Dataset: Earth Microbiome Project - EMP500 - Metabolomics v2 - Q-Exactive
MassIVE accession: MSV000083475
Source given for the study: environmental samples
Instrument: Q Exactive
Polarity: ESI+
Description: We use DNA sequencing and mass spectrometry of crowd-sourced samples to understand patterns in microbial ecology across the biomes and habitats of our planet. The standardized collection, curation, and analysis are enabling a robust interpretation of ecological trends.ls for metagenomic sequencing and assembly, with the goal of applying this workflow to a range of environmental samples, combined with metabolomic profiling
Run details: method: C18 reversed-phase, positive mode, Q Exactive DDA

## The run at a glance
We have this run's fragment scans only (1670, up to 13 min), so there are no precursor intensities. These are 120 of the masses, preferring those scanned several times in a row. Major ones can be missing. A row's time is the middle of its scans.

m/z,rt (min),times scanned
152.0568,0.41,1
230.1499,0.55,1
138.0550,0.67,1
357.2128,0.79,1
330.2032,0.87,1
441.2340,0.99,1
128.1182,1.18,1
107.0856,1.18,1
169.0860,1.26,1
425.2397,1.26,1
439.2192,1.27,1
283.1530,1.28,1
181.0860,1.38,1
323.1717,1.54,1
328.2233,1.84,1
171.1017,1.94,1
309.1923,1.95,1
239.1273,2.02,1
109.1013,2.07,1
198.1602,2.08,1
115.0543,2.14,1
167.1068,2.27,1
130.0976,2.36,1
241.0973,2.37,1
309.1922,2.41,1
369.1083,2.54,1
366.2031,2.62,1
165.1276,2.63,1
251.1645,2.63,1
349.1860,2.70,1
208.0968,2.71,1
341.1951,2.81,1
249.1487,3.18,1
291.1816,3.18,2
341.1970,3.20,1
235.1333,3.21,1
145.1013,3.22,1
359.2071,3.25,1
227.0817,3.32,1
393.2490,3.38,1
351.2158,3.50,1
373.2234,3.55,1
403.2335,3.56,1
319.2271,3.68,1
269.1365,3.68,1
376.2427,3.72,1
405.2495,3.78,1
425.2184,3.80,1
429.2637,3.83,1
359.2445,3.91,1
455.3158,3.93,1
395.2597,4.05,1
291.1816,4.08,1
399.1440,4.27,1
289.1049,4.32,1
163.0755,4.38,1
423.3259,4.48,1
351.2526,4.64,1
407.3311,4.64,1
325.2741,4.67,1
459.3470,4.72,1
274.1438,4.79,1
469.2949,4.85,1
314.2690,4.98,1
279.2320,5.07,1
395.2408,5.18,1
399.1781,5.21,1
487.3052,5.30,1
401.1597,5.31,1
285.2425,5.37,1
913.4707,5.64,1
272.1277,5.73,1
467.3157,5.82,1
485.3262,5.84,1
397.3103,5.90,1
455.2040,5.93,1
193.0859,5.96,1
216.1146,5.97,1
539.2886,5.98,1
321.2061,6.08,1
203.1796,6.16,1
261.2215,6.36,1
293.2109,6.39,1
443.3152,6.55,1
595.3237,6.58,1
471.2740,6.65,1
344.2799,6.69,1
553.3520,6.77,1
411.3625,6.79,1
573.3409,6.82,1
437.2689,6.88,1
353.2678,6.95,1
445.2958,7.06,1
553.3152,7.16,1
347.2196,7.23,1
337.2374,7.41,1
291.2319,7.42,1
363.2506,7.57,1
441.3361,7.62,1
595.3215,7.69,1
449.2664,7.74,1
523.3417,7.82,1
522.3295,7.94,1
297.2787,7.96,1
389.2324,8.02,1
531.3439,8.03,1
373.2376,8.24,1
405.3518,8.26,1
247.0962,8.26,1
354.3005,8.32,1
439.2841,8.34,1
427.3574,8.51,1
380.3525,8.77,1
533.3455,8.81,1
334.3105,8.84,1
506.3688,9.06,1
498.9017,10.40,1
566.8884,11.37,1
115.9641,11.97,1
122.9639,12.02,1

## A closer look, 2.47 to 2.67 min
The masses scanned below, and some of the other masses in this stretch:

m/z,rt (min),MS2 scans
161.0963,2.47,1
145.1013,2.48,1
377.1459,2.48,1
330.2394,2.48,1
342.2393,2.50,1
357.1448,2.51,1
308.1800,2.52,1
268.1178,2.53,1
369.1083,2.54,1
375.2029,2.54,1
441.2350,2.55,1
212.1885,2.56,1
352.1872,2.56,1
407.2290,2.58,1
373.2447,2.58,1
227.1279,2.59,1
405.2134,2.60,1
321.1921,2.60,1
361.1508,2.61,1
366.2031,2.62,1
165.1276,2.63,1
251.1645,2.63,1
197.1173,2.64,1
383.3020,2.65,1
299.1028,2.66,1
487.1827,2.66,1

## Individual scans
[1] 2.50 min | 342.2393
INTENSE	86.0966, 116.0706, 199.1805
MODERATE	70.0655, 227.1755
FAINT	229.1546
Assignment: Tentatively Ile-Ile-Pro, CCC(C)C(N)C(=O)NC(C(=O)N1CCCC1C(=O)O)C(C)CC or a related isomer (C17H31N3O4, [M+H]+). Class: Carboxylic acids and derivatives.
Fragment ions: 229.1546 C11H21N2O3+ loss of C6H11NO | 227.1755 C12H23N2O2+ loss of C5H9NO2 | 199.1805 C11H23N2O+ loss of C6H9NO3 | 116.0706 C5H10NO2+ | 86.0966 C5H12N+ | 70.0655 C4H8N+
Candidates for C17H31N3O4 [M+H]+, with the chance of each: Ile-Ile-Pro, CCC(C)C(N)C(=O)NC(C(=O)N1CCCC1C(=O)O)C(C)CC (25%) | Ile-Leu-Pro, CCC(C)C(N)C(=O)NC(CC(C)C)C(=O)N1CCCC1C(=O)O (8%) | Leu-Ile-Pro, CCC(C)C(NC(=O)C(N)CC(C)C)C(=O)N1CCCC1C(=O)O (5%) | Leu-Leu-Pro, CC(C)CC(N)C(=O)NC(CC(C)C)C(=O)N1CCCC1C(=O)O (5%) | not listed (57%)

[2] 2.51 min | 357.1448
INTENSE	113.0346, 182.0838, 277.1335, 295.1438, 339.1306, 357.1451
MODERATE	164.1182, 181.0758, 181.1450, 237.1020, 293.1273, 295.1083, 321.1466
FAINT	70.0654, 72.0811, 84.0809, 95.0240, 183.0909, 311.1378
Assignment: Ion C19H21N2O5+, likely [M+H]+ of C19H20N2O5; structure open.
Fragment ions: 357.1451 C19H21N2O5+ precursor | 295.1438 C18H19N2O2+ loss of CH2O3 | 295.1083 C17H15N2O3+ loss of C2H6O2 | 277.1335 C18H17N2O+ loss of CH4O4 | 237.1020 C15H13N2O+ loss of C4H8O4 | 183.0909 C12H11N2+ loss of C7H10O5 | 182.0838 C12H10N2+• | 181.0758 C12H9N2+ loss of C7H12O5 | 113.0346 C4H5N2O2+ | 95.0240 C4H3N2O+ | 84.0809 C5H10N+ | 72.0811 C4H10N+ | 70.0654 C4H8N+

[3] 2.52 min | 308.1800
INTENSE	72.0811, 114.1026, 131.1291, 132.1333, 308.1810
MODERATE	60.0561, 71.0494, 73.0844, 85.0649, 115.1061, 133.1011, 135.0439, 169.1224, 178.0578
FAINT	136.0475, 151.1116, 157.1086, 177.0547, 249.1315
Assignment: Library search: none. No formula scored well. By mass alone: 131.1291 C5H15N4+, 114.1026 C5H12N3+, 85.0649 C5H9O+, 72.0811 C4H10N+, 71.0494 C4H7O+.

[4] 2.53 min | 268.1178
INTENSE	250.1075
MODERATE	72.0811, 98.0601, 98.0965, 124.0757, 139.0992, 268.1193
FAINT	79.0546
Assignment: Ion C13H18NO5+, likely [M+H]+ of C13H17NO5; structure open.
Fragment ions: 268.1193 C13H18NO5+ precursor | 250.1075 C13H16NO4+ loss of H2O | 124.0757 C7H10NO+ loss of C6H8O4 | 98.0965 C6H12N+ loss of C7H6O5 | 98.0601 C5H8NO+ loss of C8H10O4 | 72.0811 C4H10N+ loss of C9H8O5
Candidates for C13H17NO5 [M+H]+, with the chance of each: O=C(O)C=C(CCC=CC(=O)N1CCCC1)C(=O)O (in silico) (16%) | not listed (84%)

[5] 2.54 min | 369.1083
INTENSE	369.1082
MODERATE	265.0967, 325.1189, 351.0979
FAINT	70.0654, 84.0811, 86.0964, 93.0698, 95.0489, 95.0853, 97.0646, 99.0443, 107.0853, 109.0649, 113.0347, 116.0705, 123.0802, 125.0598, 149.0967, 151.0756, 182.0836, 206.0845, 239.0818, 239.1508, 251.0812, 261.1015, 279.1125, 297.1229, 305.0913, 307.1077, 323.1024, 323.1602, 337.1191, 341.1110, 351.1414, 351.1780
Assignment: Ion C19H17N2O6+, likely [M+H]+ of C19H16N2O6; structure open.
Fragment ions: 369.1082 C19H17N2O6+ precursor | 351.0979 C19H15N2O5+ loss of H2O | 325.1189 C18H17N2O4+ loss of CO2 | 323.1024 C18H15N2O4+ loss of CH2O2 | 307.1077 C18H15N2O3+ loss of CH2O3 | 305.0913 C18H13N2O3+ loss of CH2O2 + H2O | 297.1229 C17H17N2O3+ loss of C2O3 | 279.1125 C17H15N2O2+ loss of C2H2O4 | 265.0967 C16H13N2O2+ loss of C3H4O4 | 261.1015 C17H13N2O+ loss of C2H4O5 | 251.0812 C15H11N2O2+ loss of C4H6O4 | 239.0818 C14H11N2O2+ loss of C5H6O4 | 182.0836 C12H10N2+• | 151.0756 C9H11O2+ | 125.0598 C7H9O2+ | 123.0802 C8H11O+ | 116.0705 C5H10NO2+ | 113.0347 C4H5N2O2+ | 109.0649 C7H9O+ | 107.0853 C8H11+ | 99.0443 C5H7O2+ | 97.0646 C6H9O+ | 95.0853 C7H11+ | 95.0489 C6H7O+ | 93.0698 C7H9+ | 84.0811 C5H10N+ | 70.0654 C4H8N+

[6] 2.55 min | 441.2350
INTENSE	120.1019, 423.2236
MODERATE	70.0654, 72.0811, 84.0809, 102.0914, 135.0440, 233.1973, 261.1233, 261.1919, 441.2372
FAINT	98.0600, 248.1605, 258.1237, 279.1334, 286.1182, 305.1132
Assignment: Tentative composition C20H33N4O7+. The call may need more than this one scan.
Fragment ions: 441.2372 C20H33N4O7+ precursor | 423.2236 C20H31N4O6+ loss of H2O | 261.1919 C11H25N4O3+ loss of C9H8O4 | 261.1233 C14H17N2O3+ loss of C6H16N2O4 | 248.1605 C10H22N3O4+ loss of C10H11NO3 | 233.1973 C10H25N4O2+ | 135.0440 C8H7O2+ | 120.1019 C5H14NO2+ | 102.0914 C5H12NO+ | 84.0809 C5H10N+ | 72.0811 C4H10N+ | 70.0654 C4H8N+

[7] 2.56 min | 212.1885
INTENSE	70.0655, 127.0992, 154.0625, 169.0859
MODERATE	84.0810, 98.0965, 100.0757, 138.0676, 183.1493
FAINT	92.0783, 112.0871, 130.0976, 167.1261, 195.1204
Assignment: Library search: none. No formula scored well.

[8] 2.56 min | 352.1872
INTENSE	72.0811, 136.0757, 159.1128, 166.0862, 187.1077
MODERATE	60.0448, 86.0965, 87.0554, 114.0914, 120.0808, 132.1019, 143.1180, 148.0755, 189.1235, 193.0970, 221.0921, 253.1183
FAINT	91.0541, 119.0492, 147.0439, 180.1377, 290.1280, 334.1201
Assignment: Tentatively Val-Ser-Phe, CC(C)C(N)C(=O)NC(CO)C(=O)NC(Cc1ccccc1)C(=O)O or a related isomer (C17H25N3O5, [M+H]+). Class: Polypeptides.
Fragment ions: 253.1183 C12H17N2O4+ loss of C5H9NO | 221.0921 C11H13N2O3+ loss of C6H13NO2 | 193.0970 C10H13N2O2+ loss of C7H13NO3 | 189.1235 C8H17N2O3+ loss of C9H9NO2 | 187.1077 C8H15N2O3+ loss of C9H11NO2 | 166.0862 C9H12NO2+ loss of C8H14N2O3 | 159.1128 C7H15N2O2+ loss of C10H11NO3 | 148.0755 C9H10NO+ | 147.0439 C9H7O2+ | 143.1180 C7H15N2O+ | 136.0757 C8H10NO+ | 132.1019 C6H14NO2+ | 120.0808 C8H10N+ | 119.0492 C8H7O+ | 114.0914 C6H12NO+ | 87.0554 C3H7N2O+ | 86.0965 C5H12N+ | 72.0811 C4H10N+ | 60.0448 C2H6NO+

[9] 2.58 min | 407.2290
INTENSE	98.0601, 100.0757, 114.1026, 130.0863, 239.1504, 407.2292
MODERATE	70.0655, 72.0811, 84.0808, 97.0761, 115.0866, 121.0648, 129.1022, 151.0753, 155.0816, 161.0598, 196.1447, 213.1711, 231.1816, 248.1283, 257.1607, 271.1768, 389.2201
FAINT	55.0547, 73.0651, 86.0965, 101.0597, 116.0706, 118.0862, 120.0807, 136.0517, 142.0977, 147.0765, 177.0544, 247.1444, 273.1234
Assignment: Ion C20H31N4O5+, likely [M+H]+ of C20H30N4O5; structure open.
Fragment ions: 407.2292 C20H31N4O5+ precursor | 273.1234 C15H17N2O3+ loss of C5H14N2O2 | 271.1768 C12H23N4O3+ loss of C8H8O2 | 257.1607 C11H21N4O3+ loss of C9H10O2 | 248.1283 C14H18NO3+ loss of C6H13N3O2 | 247.1444 C14H19N2O2+ loss of C6H12N2O3 | 239.1504 C11H19N4O2+ loss of C9H12O3 | 231.1816 C10H23N4O2+ loss of C10H8O3 | 213.1711 C10H21N4O+ loss of C10H10O4 | 196.1447 C10H18N3O+ | 177.0544 C10H9O3+ | 161.0598 C10H9O2+ | 155.0816 C7H11N2O2+ | 151.0753 C9H11O2+ | 147.0765 C5H11N2O3+ | 142.0977 C6H12N3O+ | 130.0863 C6H12NO2+ | 129.1022 C6H13N2O+ | 121.0648 C8H9O+ | 120.0807 C8H10N+ | 118.0862 C5H12NO2+ | 116.0706 C5H10NO2+ | 115.0866 C5H11N2O+ | 114.1026 C5H12N3+ | 101.0597 C5H9O2+ | 100.0757 C5H10NO+ | 98.0601 C5H8NO+ | 97.0761 C5H9N2+ | 86.0965 C5H12N+ | 84.0808 C5H10N+ | 73.0651 C4H9O+ | 72.0811 C4H10N+ | 70.0655 C4H8N+ | 55.0547 C4H7+

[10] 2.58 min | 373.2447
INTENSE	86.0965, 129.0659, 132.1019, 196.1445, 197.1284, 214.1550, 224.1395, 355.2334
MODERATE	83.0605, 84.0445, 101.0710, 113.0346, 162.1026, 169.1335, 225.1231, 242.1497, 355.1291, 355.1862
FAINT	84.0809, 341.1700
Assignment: Ion C17H33N4O5+, likely [M+H]+ of C17H32N4O5; structure open.
Fragment ions: 355.2334 C17H31N4O4+ loss of H2O | 242.1497 C11H20N3O3+ loss of C6H13NO2 | 225.1231 C11H17N2O3+ loss of C6H16N2O2 | 224.1395 C11H18N3O2+ loss of C6H15NO3 | 214.1550 C10H20N3O2+ loss of C7H13NO3 | 197.1284 C10H17N2O2+ loss of C7H16N2O3 | 196.1445 C10H18N3O+ loss of C7H15NO4 | 169.1335 C9H17N2O+ | 162.1026 C9H12N3+ | 132.1019 C6H14NO2+ | 129.0659 C5H9N2O2+ | 113.0346 C4H5N2O2+ | 101.0710 C4H9N2O+ | 86.0965 C5H12N+ | 84.0445 C4H6NO+ | 83.0605 C4H7N2+
Candidates for C17H32N4O5 [M+H]+, with the chance of each: Gln-Ile-Leu, CCC(C)C(NC(=O)C(N)CCC(N)=O)C(=O)NC(CC(C)C)C(=O)O (8%) | Gln-Leu-Ile, CCC(C)C(NC(=O)C(CC(C)C)NC(=O)C(N)CCC(N)=O)C(=O)O (5%) | Gln-Leu-Leu, CC(C)CC(NC(=O)C(CC(C)C)NC(=O)C(N)CCC(N)=O)C(=O)O (5%) | not listed (82%)

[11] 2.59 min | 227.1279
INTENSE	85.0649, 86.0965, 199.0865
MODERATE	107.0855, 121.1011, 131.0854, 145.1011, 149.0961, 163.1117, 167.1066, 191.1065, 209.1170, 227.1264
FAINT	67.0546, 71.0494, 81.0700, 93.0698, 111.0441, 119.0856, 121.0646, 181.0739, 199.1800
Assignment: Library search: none. No formula scored well. Mass differences fit H2O to 209.1170, 2 H2O to 191.1065. By mass alone: 163.1117 C11H15O+, 149.0961 C10H13O+, 107.0855 C8H11+, 86.0965 C5H12N+, 85.0649 C5H9O+. Commonly read as 86.0965 (leucine or isoleucine immonium), though other structures fit.

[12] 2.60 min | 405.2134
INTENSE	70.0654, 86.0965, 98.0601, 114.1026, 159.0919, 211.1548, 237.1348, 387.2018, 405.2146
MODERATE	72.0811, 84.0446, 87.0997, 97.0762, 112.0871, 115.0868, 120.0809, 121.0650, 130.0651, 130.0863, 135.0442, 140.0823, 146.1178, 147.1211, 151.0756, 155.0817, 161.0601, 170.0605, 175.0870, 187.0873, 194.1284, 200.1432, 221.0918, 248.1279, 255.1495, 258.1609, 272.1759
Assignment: Ion C20H29N4O5+, likely [M+H]+ of C20H28N4O5; structure open.
Fragment ions: 405.2146 C20H29N4O5+ precursor | 387.2018 C20H27N4O4+ loss of H2O | 272.1759 C16H22N3O+ loss of C4H7NO4 | 258.1609 C15H20N3O+ loss of C5H9NO4 | 255.1495 C16H19N2O+ loss of C4H10N2O4 | 248.1279 C14H18NO3+ loss of C6H11N3O2 | 237.1348 C11H17N4O2+ loss of C9H12O3 | 221.0918 C11H13N2O3+ loss of C9H16N2O2 | 211.1548 C10H19N4O+ loss of C10H10O4 | 200.1432 C14H18N+ | 194.1284 C10H16N3O+ | 187.0873 C11H11N2O+ | 175.0870 C10H11N2O+ | 170.0605 C11H8NO+ | 161.0601 C10H9O2+ | 159.0919 C10H11N2+ | 155.0817 C7H11N2O2+ | 151.0756 C9H11O2+ | 146.1178 C7H16NO2+ | 140.0823 C6H10N3O+ | 135.0442 C8H7O2+ | 130.0863 C6H12NO2+ | 130.0651 C9H8N+ | 121.0650 C8H9O+ | 120.0809 C8H10N+ | 115.0868 C5H11N2O+ | 114.1026 C5H12N3+ | 112.0871 C5H10N3+ | 98.0601 C5H8NO+ | 97.0762 C5H9N2+ | 86.0965 C5H12N+ | 84.0446 C4H6NO+ | 72.0811 C4H10N+ | 70.0654 C4H8N+
Candidates for C20H28N4O5 [M+H]+, with the chance of each: CC(C)CC(N)C(=O)NC(Cc1c[nH]c2ccccc12)C(=O)NC(CO)C(=O)O (15%) | CCC(C)C(NC(=O)C(N)Cc1c[nH]c2ccccc12)C(=O)NC(CO)C(=O)O (6%) | not listed (79%)

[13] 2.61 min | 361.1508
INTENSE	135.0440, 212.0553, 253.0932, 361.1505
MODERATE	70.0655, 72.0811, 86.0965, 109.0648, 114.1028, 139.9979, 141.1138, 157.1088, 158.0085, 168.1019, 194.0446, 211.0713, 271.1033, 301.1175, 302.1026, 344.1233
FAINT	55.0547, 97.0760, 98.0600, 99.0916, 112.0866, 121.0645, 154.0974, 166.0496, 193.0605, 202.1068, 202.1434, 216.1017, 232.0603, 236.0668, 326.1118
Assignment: Ion C17H21N4O5+, likely [M+H]+ of C17H20N4O5; structure open.
Fragment ions: 361.1505 C17H21N4O5+ precursor | 344.1233 C17H18N3O5+ loss of NH3 | 302.1026 C16H16NO5+ loss of CH5N3 | 301.1175 C16H17N2O4+ loss of CH4N2O | 271.1033 C10H15N4O5+ loss of C7H6 | 253.0932 C10H13N4O4+ loss of C7H8O | 236.0668 C10H10N3O4+ loss of C7H11NO | 216.1017 C13H14NO2+ loss of C4H7N3O3 | 212.0553 C9H10NO5+ loss of C8H11N3 | 211.0713 C9H11N2O4+ loss of C8H10N2O | 202.1068 C9H16NO4+ loss of C8H5N3O | 194.0446 C9H8NO4+ loss of C8H13N3O | 193.0605 C9H9N2O3+ loss of C8H12N2O2 | 168.1019 C9H14NO2+ loss of C8H7N3O3 | 158.0085 C5H4NO5+ | 157.1088 C6H13N4O+ | 154.0974 C7H12N3O+ | 141.1138 C6H13N4+ | 135.0440 C8H7O2+ | 114.1028 C5H12N3+ | 109.0648 C7H9O+ | 99.0916 C5H11N2+ | 98.0600 C5H8NO+ | 86.0965 C5H12N+ | 72.0811 C4H10N+ | 70.0655 C4H8N+

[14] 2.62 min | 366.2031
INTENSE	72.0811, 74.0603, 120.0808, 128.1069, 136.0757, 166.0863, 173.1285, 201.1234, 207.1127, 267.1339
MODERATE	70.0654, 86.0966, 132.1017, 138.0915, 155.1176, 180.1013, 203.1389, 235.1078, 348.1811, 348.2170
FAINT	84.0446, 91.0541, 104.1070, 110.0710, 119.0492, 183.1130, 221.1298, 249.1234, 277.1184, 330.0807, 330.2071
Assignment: Ion C18H28N3O5+, likely [M+H]+ of C18H27N3O5; structure open. Class: Polypeptides.
Fragment ions: 267.1339 C13H19N2O4+ loss of C5H9NO | 235.1078 C12H15N2O3+ loss of C6H13NO2 | 207.1127 C11H15N2O2+ loss of C7H13NO3 | 203.1389 C9H19N2O3+ loss of C9H9NO2 | 201.1234 C9H17N2O3+ loss of C9H11NO2 | 180.1013 C10H14NO2+ loss of C8H14N2O3 | 173.1285 C8H17N2O2+ loss of C10H11NO3 | 166.0863 C9H12NO2+ | 155.1176 C8H15N2O+ | 138.0915 C8H12NO+ | 136.0757 C8H10NO+ | 132.1017 C6H14NO2+ | 128.1069 C7H14NO+ | 120.0808 C8H10N+ | 104.1070 C5H14NO+ | 86.0966 C5H12N+ | 84.0446 C4H6NO+ | 74.0603 C3H8NO+ | 72.0811 C4H10N+ | 70.0654 C4H8N+
Candidates for C18H27N3O5 [M+H]+, with the chance of each: Val-Thr-Phe, CC(C)C(N)C(=O)NC(C(=O)NC(Cc1ccccc1)C(=O)O)C(C)O (48%) | Thr-Val-Phe, CC(C)C(NC(=O)C(N)C(C)O)C(=O)NC(Cc1ccccc1)C(=O)O (4%) | not listed (48%)

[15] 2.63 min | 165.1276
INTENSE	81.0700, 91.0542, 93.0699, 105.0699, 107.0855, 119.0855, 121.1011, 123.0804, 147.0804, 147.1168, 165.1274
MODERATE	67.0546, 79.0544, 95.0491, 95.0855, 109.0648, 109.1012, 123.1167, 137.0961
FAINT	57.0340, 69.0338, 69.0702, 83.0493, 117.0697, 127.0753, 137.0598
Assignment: Ion formula C11H17O+; adduct and structure open.
Fragment ions: 165.1274 C11H17O+ precursor | 137.0961 C9H13O+ loss of C2H4 | 123.0804 C8H11O+ loss of C3H6 | 119.0855 C9H11+ loss of C2H6O | 117.0697 C9H9+ | 109.1012 C8H13+ loss of C3H4O | 109.0648 C7H9O+ loss of C4H8 | 107.0855 C8H11+ loss of C3H6O | 105.0699 C8H9+ loss of C3H8O | 95.0855 C7H11+ loss of C4H6O | 95.0491 C6H7O+ loss of C5H10 | 93.0699 C7H9+ loss of C4H8O | 91.0542 C7H7+ loss of C4H10O | 83.0493 C5H7O+ loss of C6H10 | 81.0700 C6H9+ loss of C5H8O | 79.0544 C6H7+ loss of C5H10O | 67.0546 C5H7+ loss of C6H10O

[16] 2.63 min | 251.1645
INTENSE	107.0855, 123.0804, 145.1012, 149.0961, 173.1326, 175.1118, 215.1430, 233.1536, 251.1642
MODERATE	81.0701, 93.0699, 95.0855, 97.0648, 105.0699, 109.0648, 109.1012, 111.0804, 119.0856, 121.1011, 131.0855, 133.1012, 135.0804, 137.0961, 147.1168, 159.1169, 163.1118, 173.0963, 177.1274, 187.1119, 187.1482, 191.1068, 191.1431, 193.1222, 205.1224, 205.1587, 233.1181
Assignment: Ion formula C15H23O3+; adduct and structure open.
Fragment ions: 251.1642 C15H23O3+ precursor | 233.1536 C15H21O2+ loss of H2O | 215.1430 C15H19O+ loss of 2 H2O | 205.1587 C14H21O+ loss of CH2O2 | 205.1224 C13H17O2+ loss of C2H6O | 193.1222 C12H17O2+ loss of C3H6O | 191.1431 C13H19O+ loss of C2H4O2 | 191.1068 C12H15O2+ loss of C3H8O | 187.1482 C14H19+ loss of CH2O2 + H2O | 187.1119 C13H15O+ | 177.1274 C12H17O+ loss of C3H6O2 | 175.1118 C12H15O+ loss of C3H8O2 | 173.1326 C13H17+ loss of C2H6O3 | 173.0963 C12H13O+ | 163.1118 C11H15O+ loss of C4H8O2 | 159.1169 C12H15+ loss of C3H8O3 | 149.0961 C10H13O+ loss of C5H10O2 | 145.1012 C11H13+ loss of C4H10O3 | 137.0961 C9H13O+ loss of C6H10O2 | 135.0804 C9H11O+ loss of C6H12O2 | 131.0855 C10H11+ loss of C5H12O3 | 123.0804 C8H11O+ loss of C7H12O2 | 119.0856 C9H11+ loss of C6H12O3 | 111.0804 C7H11O+ loss of C8H12O2 | 109.1012 C8H13+ loss of C7H10O3 | 109.0648 C7H9O+ loss of C8H14O2 | 107.0855 C8H11+ loss of C7H12O3 | 105.0699 C8H9+ loss of C7H14O3 | 97.0648 C6H9O+ loss of C9H14O2 | 95.0855 C7H11+ loss of C8H12O3 | 93.0699 C7H9+ loss of C8H14O3 | 81.0701 C6H9+ loss of C9H14O3

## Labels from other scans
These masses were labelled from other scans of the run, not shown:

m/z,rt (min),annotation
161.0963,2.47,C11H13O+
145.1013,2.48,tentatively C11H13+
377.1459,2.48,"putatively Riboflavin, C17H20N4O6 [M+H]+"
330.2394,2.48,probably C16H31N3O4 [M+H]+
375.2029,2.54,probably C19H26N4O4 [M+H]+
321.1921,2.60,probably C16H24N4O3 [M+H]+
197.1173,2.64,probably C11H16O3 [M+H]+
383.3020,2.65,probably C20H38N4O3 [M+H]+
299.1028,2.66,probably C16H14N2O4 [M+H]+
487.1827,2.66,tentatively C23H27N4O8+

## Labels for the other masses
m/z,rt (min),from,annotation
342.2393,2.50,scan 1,"tentatively Ile-Ile-Pro or an isomer, C17H31N3O4 [M+H]+"
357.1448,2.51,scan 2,probably C19H20N2O5 [M+H]+
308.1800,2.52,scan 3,unassigned
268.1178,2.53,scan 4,probably C13H17NO5 [M+H]+
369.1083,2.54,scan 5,probably C19H16N2O6 [M+H]+
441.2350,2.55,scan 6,tentatively C20H33N4O7+
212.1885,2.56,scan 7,unassigned
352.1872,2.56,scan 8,"tentatively Val-Ser-Phe or an isomer, C17H25N3O5 [M+H]+"
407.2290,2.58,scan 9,probably C20H30N4O5 [M+H]+
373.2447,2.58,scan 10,probably C17H32N4O5 [M+H]+
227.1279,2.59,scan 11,unassigned
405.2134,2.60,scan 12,probably C20H28N4O5 [M+H]+
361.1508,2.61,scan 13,probably C17H20N4O5 [M+H]+
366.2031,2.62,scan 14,probably C18H27N3O5 [M+H]+
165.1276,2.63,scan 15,C11H17O+
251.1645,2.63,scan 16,C15H23O3+